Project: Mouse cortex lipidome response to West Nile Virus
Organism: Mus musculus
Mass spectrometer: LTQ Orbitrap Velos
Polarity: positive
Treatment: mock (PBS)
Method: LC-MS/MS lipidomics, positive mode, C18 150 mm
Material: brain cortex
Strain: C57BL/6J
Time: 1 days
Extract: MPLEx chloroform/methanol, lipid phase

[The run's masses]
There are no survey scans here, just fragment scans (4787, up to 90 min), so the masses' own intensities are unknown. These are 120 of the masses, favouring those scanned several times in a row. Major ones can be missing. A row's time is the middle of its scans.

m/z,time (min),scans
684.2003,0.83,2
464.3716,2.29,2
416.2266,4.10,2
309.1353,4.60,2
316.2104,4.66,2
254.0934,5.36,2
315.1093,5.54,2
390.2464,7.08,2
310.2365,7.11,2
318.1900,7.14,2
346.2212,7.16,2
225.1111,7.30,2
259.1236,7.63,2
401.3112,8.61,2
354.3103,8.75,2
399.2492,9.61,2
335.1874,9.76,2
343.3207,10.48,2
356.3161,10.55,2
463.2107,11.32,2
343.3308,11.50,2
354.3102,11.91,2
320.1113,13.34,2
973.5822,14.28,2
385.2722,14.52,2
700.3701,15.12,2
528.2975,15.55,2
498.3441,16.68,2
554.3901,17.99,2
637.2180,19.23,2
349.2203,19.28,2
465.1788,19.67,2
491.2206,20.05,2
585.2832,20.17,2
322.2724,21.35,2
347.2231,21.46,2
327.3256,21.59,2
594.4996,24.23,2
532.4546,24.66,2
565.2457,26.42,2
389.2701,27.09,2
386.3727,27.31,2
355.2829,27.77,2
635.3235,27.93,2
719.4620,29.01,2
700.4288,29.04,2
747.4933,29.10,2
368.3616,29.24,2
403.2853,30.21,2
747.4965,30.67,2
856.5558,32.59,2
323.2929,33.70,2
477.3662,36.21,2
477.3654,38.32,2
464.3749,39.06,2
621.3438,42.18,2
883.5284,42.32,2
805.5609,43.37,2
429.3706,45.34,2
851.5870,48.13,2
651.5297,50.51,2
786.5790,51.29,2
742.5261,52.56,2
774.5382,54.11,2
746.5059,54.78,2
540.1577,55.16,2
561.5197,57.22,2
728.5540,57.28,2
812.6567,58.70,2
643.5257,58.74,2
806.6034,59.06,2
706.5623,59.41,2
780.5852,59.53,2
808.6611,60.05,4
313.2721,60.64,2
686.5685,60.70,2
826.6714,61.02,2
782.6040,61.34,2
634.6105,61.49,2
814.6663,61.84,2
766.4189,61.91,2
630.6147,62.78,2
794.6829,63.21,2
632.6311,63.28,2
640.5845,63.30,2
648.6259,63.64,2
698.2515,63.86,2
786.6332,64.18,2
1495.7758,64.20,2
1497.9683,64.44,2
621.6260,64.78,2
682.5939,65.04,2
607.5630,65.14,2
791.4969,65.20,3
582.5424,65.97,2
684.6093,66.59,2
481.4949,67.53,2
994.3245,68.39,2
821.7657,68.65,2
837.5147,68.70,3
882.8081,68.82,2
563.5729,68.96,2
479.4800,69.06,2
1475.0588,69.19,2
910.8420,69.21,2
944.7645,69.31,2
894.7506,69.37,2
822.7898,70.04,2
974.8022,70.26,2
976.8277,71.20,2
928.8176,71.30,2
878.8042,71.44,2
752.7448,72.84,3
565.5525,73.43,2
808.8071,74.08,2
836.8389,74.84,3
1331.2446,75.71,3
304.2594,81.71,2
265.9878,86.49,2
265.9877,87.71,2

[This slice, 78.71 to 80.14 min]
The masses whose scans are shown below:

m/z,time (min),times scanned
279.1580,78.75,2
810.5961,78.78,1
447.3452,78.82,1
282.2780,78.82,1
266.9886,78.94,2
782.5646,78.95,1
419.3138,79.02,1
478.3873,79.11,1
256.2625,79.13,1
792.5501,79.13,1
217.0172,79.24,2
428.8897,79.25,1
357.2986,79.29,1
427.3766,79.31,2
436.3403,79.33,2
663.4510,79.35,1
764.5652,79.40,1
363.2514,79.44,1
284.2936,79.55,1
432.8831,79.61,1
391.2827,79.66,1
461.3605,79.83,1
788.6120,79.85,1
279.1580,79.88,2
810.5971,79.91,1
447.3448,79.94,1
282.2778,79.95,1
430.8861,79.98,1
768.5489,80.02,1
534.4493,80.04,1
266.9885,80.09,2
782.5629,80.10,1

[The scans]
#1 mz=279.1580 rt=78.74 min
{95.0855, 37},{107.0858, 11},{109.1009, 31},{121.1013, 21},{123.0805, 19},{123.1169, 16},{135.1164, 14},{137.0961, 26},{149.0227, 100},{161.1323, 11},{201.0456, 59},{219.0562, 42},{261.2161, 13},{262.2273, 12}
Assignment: C16H23O4+; most likely C16H22O4 as [M+H]+. No structure assigned.
Assigned peaks:
- 95.0855 C7H11+
- 107.0858 C8H11+
- 109.1009 C8H13+
- 121.1013 C9H13+
- 123.0805 C8H11O+
- 123.1169 C9H15+
- 135.1164 C10H15+
- 137.0961 C9H13O+
- 149.0227 C8H5O3+
- 161.1323 C12H17+

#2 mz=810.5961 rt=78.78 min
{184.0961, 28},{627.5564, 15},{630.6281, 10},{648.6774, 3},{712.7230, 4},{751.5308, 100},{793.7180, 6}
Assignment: Best ion formula, uncertain: C46H85NO8P+. This scan alone may not settle the call.

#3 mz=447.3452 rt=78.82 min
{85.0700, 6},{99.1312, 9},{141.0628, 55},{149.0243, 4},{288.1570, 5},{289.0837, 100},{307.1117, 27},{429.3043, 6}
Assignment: Best ion formula, uncertain: C28H47O4+. This scan alone may not settle the call. Much of the strong signal is not assigned to this ion.

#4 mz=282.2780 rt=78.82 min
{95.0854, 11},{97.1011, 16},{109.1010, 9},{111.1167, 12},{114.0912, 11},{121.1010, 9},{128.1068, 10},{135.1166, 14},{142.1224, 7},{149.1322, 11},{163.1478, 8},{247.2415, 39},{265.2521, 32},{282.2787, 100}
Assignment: Tentatively the lipid FA 18:1 amide (C18H35NO, [M+H]+).
Assigned peaks:
- 95.0854 C7H11+
- 97.1011 C7H13+
- 109.1010 C8H13+
- 111.1167 C8H15+
- 114.0912 C6H12NO+
- 121.1010 C9H13+
- 128.1068 C7H14NO+
- 135.1166 C10H15+
- 142.1224 C8H16NO+
- 149.1322 C11H17+
- 247.2415 C18H31+
- 265.2521 C18H33O+
- 282.2787 precursor

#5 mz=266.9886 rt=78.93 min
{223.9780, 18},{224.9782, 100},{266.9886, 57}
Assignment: Likely inorganic or metal-containing ion.

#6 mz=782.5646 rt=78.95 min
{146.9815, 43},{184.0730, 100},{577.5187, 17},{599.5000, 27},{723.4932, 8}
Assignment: The ion is C42H82NNaO8P+. Class: Glycerophospholipids.
Assigned peaks:
- 146.9815 C2H5NaO4P+
- 723.4932 C39H73NaO8P+

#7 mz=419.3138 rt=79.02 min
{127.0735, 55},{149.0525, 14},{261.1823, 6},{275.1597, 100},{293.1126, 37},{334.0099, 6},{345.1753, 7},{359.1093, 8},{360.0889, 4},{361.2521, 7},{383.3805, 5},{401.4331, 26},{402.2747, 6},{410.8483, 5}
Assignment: Best ion formula, uncertain: C26H43O4+. This scan alone may not settle the call. Much of the strong signal is not assigned to this ion.

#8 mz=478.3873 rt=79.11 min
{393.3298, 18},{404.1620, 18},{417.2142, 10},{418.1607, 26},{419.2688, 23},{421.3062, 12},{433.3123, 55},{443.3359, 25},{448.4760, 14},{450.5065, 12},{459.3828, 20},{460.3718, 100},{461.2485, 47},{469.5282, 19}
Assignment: Best ion formula, uncertain: C29H52NO4+.

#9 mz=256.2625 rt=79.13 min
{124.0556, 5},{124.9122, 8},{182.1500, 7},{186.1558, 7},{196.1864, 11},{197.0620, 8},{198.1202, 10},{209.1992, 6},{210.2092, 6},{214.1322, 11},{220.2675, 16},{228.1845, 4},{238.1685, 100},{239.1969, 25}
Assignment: Best ion formula, uncertain: C16H34NO+. Much of the strong signal is not assigned to this ion.

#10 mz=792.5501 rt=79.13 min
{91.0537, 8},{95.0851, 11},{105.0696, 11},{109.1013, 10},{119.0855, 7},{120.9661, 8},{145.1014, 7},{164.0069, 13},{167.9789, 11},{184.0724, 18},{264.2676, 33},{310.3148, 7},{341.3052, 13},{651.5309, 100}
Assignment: The ion is C45H79NO8P+.

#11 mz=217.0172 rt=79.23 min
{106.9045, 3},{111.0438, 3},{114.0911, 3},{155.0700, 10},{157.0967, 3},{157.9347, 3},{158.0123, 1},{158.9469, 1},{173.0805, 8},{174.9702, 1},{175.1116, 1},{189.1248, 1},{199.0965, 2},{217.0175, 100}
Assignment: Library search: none. No formula scored well.

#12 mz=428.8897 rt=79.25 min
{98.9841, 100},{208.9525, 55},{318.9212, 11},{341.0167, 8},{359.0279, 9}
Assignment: Likely Tris(1,3-dichloro-2-propyl) phosphate, O=P(OC(CCl)CCl)(OC(CCl)CCl)OC(CCl)CCl or a close isomer (C9H15Cl6O4P, [M+H]+). Class: Organic phosphoric acids and derivatives.
Ranked candidates for C9H15Cl6O4P [M+H]+:
- Tris(1,3-dichloro-2-propyl) phosphate, O=P(OC(CCl)CCl)(OC(CCl)CCl)OC(CCl)CCl 0.49
- other 0.51
Assigned peaks:
- 208.9525 C3H8Cl2O4P+

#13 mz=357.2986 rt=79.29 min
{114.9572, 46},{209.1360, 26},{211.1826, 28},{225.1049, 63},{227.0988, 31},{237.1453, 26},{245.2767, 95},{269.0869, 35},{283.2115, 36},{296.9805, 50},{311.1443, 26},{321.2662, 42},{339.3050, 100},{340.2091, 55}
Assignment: Best ion formula, uncertain: C21H41O4+. This scan alone may not settle the call. Much of the strong signal is not assigned to this ion.

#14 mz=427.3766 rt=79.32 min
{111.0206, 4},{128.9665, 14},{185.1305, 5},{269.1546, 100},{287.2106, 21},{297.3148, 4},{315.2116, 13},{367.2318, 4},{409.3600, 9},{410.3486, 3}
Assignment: The ion is C26H51O4+. This scan alone may not settle the call. Much of the strong signal is not assigned to this ion.

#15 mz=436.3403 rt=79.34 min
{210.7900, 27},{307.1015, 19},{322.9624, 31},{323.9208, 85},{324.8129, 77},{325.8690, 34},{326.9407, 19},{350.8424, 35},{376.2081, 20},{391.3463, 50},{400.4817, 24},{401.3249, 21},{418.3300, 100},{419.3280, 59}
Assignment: The ion is C26H46NO4+. Much of the strong signal is not assigned to this ion.

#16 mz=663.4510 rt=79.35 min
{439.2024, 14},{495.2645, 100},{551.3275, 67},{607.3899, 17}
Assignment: Likely Tris(2,4-di-tert-butylphenyl)phosphate, CC(C)(C)c1ccc(OP(=O)(Oc2ccc(C(C)(C)C)cc2C(C)(C)C)Oc2ccc(C(C)(C)C)cc2C(C)(C)C)c(C(C)(C)C)c1 (C42H63O4P, [M+H]+).
Ranked candidates for C42H63O4P [M+H]+:
- Tris(2,4-di-tert-butylphenyl)phosphate, CC(C)(C)c1ccc(OP(=O)(Oc2ccc(C(C)(C)C)cc2C(C)(C)C)Oc2ccc(C(C)(C)C)cc2C(C)(C)C)c(C(C)(C)C)c1 0.80
- tris(3,5-ditert-butylphenyl) phosphate, CC(C)(C)c1cc(OP(=O)(Oc2cc(C(C)(C)C)cc(C(C)(C)C)c2)Oc2cc(C(C)(C)C)cc(C(C)(C)C)c2)cc(C(C)(C)C)c1 0.04
- other 0.16
Assigned peaks:
- 439.2024 C26H32O4P+
- 495.2645 C30H40O4P+
- 551.3275 C34H48O4P+
- 607.3899 C38H56O4P+

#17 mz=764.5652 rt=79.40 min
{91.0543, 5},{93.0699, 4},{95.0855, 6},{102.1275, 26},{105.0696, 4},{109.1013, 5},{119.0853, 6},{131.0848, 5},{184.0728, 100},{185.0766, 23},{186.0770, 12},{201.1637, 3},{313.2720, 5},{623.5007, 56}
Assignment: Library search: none. No formula scored well. Fragments with one fitting formula: 119.0853 C9H11+, 109.1013 C8H13+, 102.1275 C6H16N+, 95.0855 C7H11+.

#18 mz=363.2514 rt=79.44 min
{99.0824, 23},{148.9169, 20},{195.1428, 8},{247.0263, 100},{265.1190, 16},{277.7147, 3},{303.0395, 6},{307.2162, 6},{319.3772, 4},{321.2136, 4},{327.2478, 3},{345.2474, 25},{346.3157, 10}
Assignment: Best ion formula, uncertain: C22H35O4+. Much of the strong signal is not assigned to this ion.

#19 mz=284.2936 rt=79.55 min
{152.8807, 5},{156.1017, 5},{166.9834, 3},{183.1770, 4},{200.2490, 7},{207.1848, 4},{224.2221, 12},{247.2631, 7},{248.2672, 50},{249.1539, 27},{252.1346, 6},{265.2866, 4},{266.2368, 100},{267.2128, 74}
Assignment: Best ion formula, uncertain: C18H38NO+.

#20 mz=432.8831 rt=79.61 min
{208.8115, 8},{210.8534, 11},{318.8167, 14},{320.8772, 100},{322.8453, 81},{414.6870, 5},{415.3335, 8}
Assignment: Likely inorganic or metal-containing ion.

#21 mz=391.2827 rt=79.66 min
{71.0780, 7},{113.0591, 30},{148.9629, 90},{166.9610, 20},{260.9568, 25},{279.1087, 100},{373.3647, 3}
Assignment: Best ion formula, uncertain: C24H39O4+. Much of the strong signal is not assigned to this ion.

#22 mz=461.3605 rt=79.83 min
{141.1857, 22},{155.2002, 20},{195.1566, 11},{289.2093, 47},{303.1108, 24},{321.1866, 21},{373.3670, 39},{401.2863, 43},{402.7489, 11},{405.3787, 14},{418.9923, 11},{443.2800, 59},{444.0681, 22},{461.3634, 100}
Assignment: Best ion formula, uncertain: C29H49O4+. This scan alone may not settle the call. Much of the strong signal is not assigned to this ion.

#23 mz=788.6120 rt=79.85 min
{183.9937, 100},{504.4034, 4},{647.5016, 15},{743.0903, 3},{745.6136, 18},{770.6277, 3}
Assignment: Best ion formula, uncertain: C44H87NO8P+. This scan alone may not settle the call.
Assigned peaks:
- 647.5016 C36H72O7P+

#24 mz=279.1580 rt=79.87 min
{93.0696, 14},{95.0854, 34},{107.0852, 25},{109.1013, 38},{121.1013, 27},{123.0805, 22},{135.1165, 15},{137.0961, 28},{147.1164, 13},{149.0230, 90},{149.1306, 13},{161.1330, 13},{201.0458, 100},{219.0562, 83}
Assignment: The ion is C16H23O4+.
Assigned peaks:
- 93.0696 C7H9+
- 95.0854 C7H11+
- 107.0852 C8H11+
- 109.1013 C8H13+
- 121.1013 C9H13+
- 123.0805 C8H11O+
- 135.1165 C10H15+
- 137.0961 C9H13O+
- 147.1164 C11H15+
- 149.0230 C8H5O3+
- 161.1330 C12H17+

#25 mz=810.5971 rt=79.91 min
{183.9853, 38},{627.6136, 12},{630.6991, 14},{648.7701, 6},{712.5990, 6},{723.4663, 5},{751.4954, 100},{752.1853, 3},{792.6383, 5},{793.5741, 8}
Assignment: Best ion formula, uncertain: C46H85NO8P+. Much of the strong signal is not assigned to this ion.

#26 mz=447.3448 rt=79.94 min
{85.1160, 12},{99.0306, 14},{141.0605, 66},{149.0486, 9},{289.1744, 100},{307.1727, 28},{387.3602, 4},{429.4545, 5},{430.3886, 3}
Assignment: Best ion formula, uncertain: C28H47O4+. This scan alone may not settle the call. Much of the strong signal is not assigned to this ion.

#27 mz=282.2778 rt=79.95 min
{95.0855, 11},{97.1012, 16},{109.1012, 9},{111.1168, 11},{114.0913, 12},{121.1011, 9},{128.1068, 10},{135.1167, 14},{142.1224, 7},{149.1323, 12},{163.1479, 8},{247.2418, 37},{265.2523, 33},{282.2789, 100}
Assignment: Tentatively the lipid FA 18:1 amide (C18H35NO, [M+H]+).
Assigned peaks:
- 95.0855 C7H11+
- 97.1012 C7H13+
- 109.1012 C8H13+
- 111.1168 C8H15+
- 114.0913 C6H12NO+
- 121.1011 C9H13+
- 128.1068 C7H14NO+
- 135.1167 C10H15+
- 142.1224 C8H16NO+
- 149.1323 C11H17+
- 247.2418 C18H31+
- 265.2523 C18H33O+
- 282.2789 precursor

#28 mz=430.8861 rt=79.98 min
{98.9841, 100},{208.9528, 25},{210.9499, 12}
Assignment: Likely inorganic or metal-containing ion.

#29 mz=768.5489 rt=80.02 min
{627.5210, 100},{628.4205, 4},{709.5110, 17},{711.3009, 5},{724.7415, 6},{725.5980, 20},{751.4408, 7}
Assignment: Best ion formula, uncertain: C43H79NO8P+. This scan alone may not settle the call.

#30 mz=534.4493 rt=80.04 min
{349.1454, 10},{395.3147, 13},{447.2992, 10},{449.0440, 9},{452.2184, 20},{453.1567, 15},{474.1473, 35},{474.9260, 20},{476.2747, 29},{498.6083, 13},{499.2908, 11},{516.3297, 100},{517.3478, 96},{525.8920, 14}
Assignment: Best ion formula, uncertain: C33H60NO4+. This scan alone may not settle the call. Much of the strong signal is not assigned to this ion.

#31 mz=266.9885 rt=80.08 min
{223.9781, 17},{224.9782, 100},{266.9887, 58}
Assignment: Likely inorganic or metal-containing ion.

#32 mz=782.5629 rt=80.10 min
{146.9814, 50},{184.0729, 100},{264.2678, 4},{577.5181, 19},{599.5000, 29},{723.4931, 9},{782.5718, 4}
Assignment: The ion is C42H82NNaO8P+.
Assigned peaks:
- 146.9814 C2H5NaO4P+
- 264.2678 C18H34N+
- 723.4931 C39H73NaO8P+
- 782.5718 precursor

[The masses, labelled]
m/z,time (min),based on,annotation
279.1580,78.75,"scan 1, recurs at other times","probably C16H22O4 [M+H]+ (perhaps background, or a peak's tail)"
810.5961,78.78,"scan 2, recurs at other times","tentatively C46H85NO8P+ (perhaps background, or a peak's tail)"
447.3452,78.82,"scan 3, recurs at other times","tentatively C28H47O4+ (the spectrum may be mixed) (perhaps background, or a peak's tail)"
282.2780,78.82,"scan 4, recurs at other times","tentatively FA 18:1 amide, C18H35NO [M+H]+, usually a lab contaminant (perhaps background, or a peak's tail)"
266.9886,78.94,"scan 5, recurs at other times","probably an inorganic or metal-containing ion (perhaps background, or a peak's tail)"
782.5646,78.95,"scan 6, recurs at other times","C42H82NNaO8P+ (perhaps background, or a peak's tail)"
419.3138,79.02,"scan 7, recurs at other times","tentatively C26H43O4+ (the spectrum may be mixed) (perhaps background, or a peak's tail)"
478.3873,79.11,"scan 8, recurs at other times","tentatively C29H52NO4+ (perhaps background, or a peak's tail)"
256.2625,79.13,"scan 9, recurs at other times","tentatively C16H34NO+ (the spectrum may be mixed) (perhaps background, or a peak's tail)"
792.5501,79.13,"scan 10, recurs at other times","probably C45H79NO8P+ (perhaps background, or a peak's tail)"
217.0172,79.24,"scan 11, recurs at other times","unassigned (perhaps background, or a peak's tail)"
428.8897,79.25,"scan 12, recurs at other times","likely Tris(1,3-dichloro-2-propyl) phosphate or an isomer, C9H15Cl6O4P [M+H]+, usually a lab contaminant (perhaps background, or a peak's tail)"
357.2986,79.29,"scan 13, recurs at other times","tentatively C21H41O4+ (the spectrum may be mixed) (perhaps background, or a peak's tail)"
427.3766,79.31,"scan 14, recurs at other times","probably C26H51O4+ (the spectrum may be mixed) (perhaps background, or a peak's tail)"
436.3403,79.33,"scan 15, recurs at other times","probably C26H46NO4+ (the spectrum may be mixed) (perhaps background, or a peak's tail)"
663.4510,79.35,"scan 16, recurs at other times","likely Tris(2,4-di-tert-butylphenyl)phosphate, C42H63O4P [M+H]+, usually a lab contaminant (perhaps background, or a peak's tail)"
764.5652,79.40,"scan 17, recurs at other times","unassigned (perhaps background, or a peak's tail)"
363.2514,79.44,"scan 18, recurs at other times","tentatively C22H35O4+ (the spectrum may be mixed) (perhaps background, or a peak's tail)"
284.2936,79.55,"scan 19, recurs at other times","tentatively C18H38NO+ (perhaps background, or a peak's tail)"
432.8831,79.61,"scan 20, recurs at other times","probably an inorganic or metal-containing ion (perhaps background, or a peak's tail)"
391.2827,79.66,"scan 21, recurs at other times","tentatively C24H39O4+ (the spectrum may be mixed) (perhaps background, or a peak's tail)"
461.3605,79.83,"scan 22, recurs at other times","tentatively C29H49O4+ (the spectrum may be mixed) (perhaps background, or a peak's tail)"
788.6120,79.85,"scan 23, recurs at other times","tentatively C44H87NO8P+ (perhaps background, or a peak's tail)"
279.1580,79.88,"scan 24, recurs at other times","C16H23O4+ (perhaps background, or a peak's tail)"
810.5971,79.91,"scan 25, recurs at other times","tentatively C46H85NO8P+ (the spectrum may be mixed) (perhaps background, or a peak's tail)"
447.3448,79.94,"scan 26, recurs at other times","tentatively C28H47O4+ (the spectrum may be mixed) (perhaps background, or a peak's tail)"
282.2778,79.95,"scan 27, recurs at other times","tentatively FA 18:1 amide, C18H35NO [M+H]+, usually a lab contaminant (perhaps background, or a peak's tail)"
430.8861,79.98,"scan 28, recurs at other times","probably an inorganic or metal-containing ion (perhaps background, or a peak's tail)"
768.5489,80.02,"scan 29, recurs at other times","tentatively C43H79NO8P+ (perhaps background, or a peak's tail)"
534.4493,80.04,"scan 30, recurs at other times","tentatively C33H60NO4+ (the spectrum may be mixed) (perhaps background, or a peak's tail)"
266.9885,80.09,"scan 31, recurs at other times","probably an inorganic or metal-containing ion (perhaps background, or a peak's tail)"
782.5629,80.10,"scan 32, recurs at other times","C42H82NNaO8P+ (perhaps background, or a peak's tail)"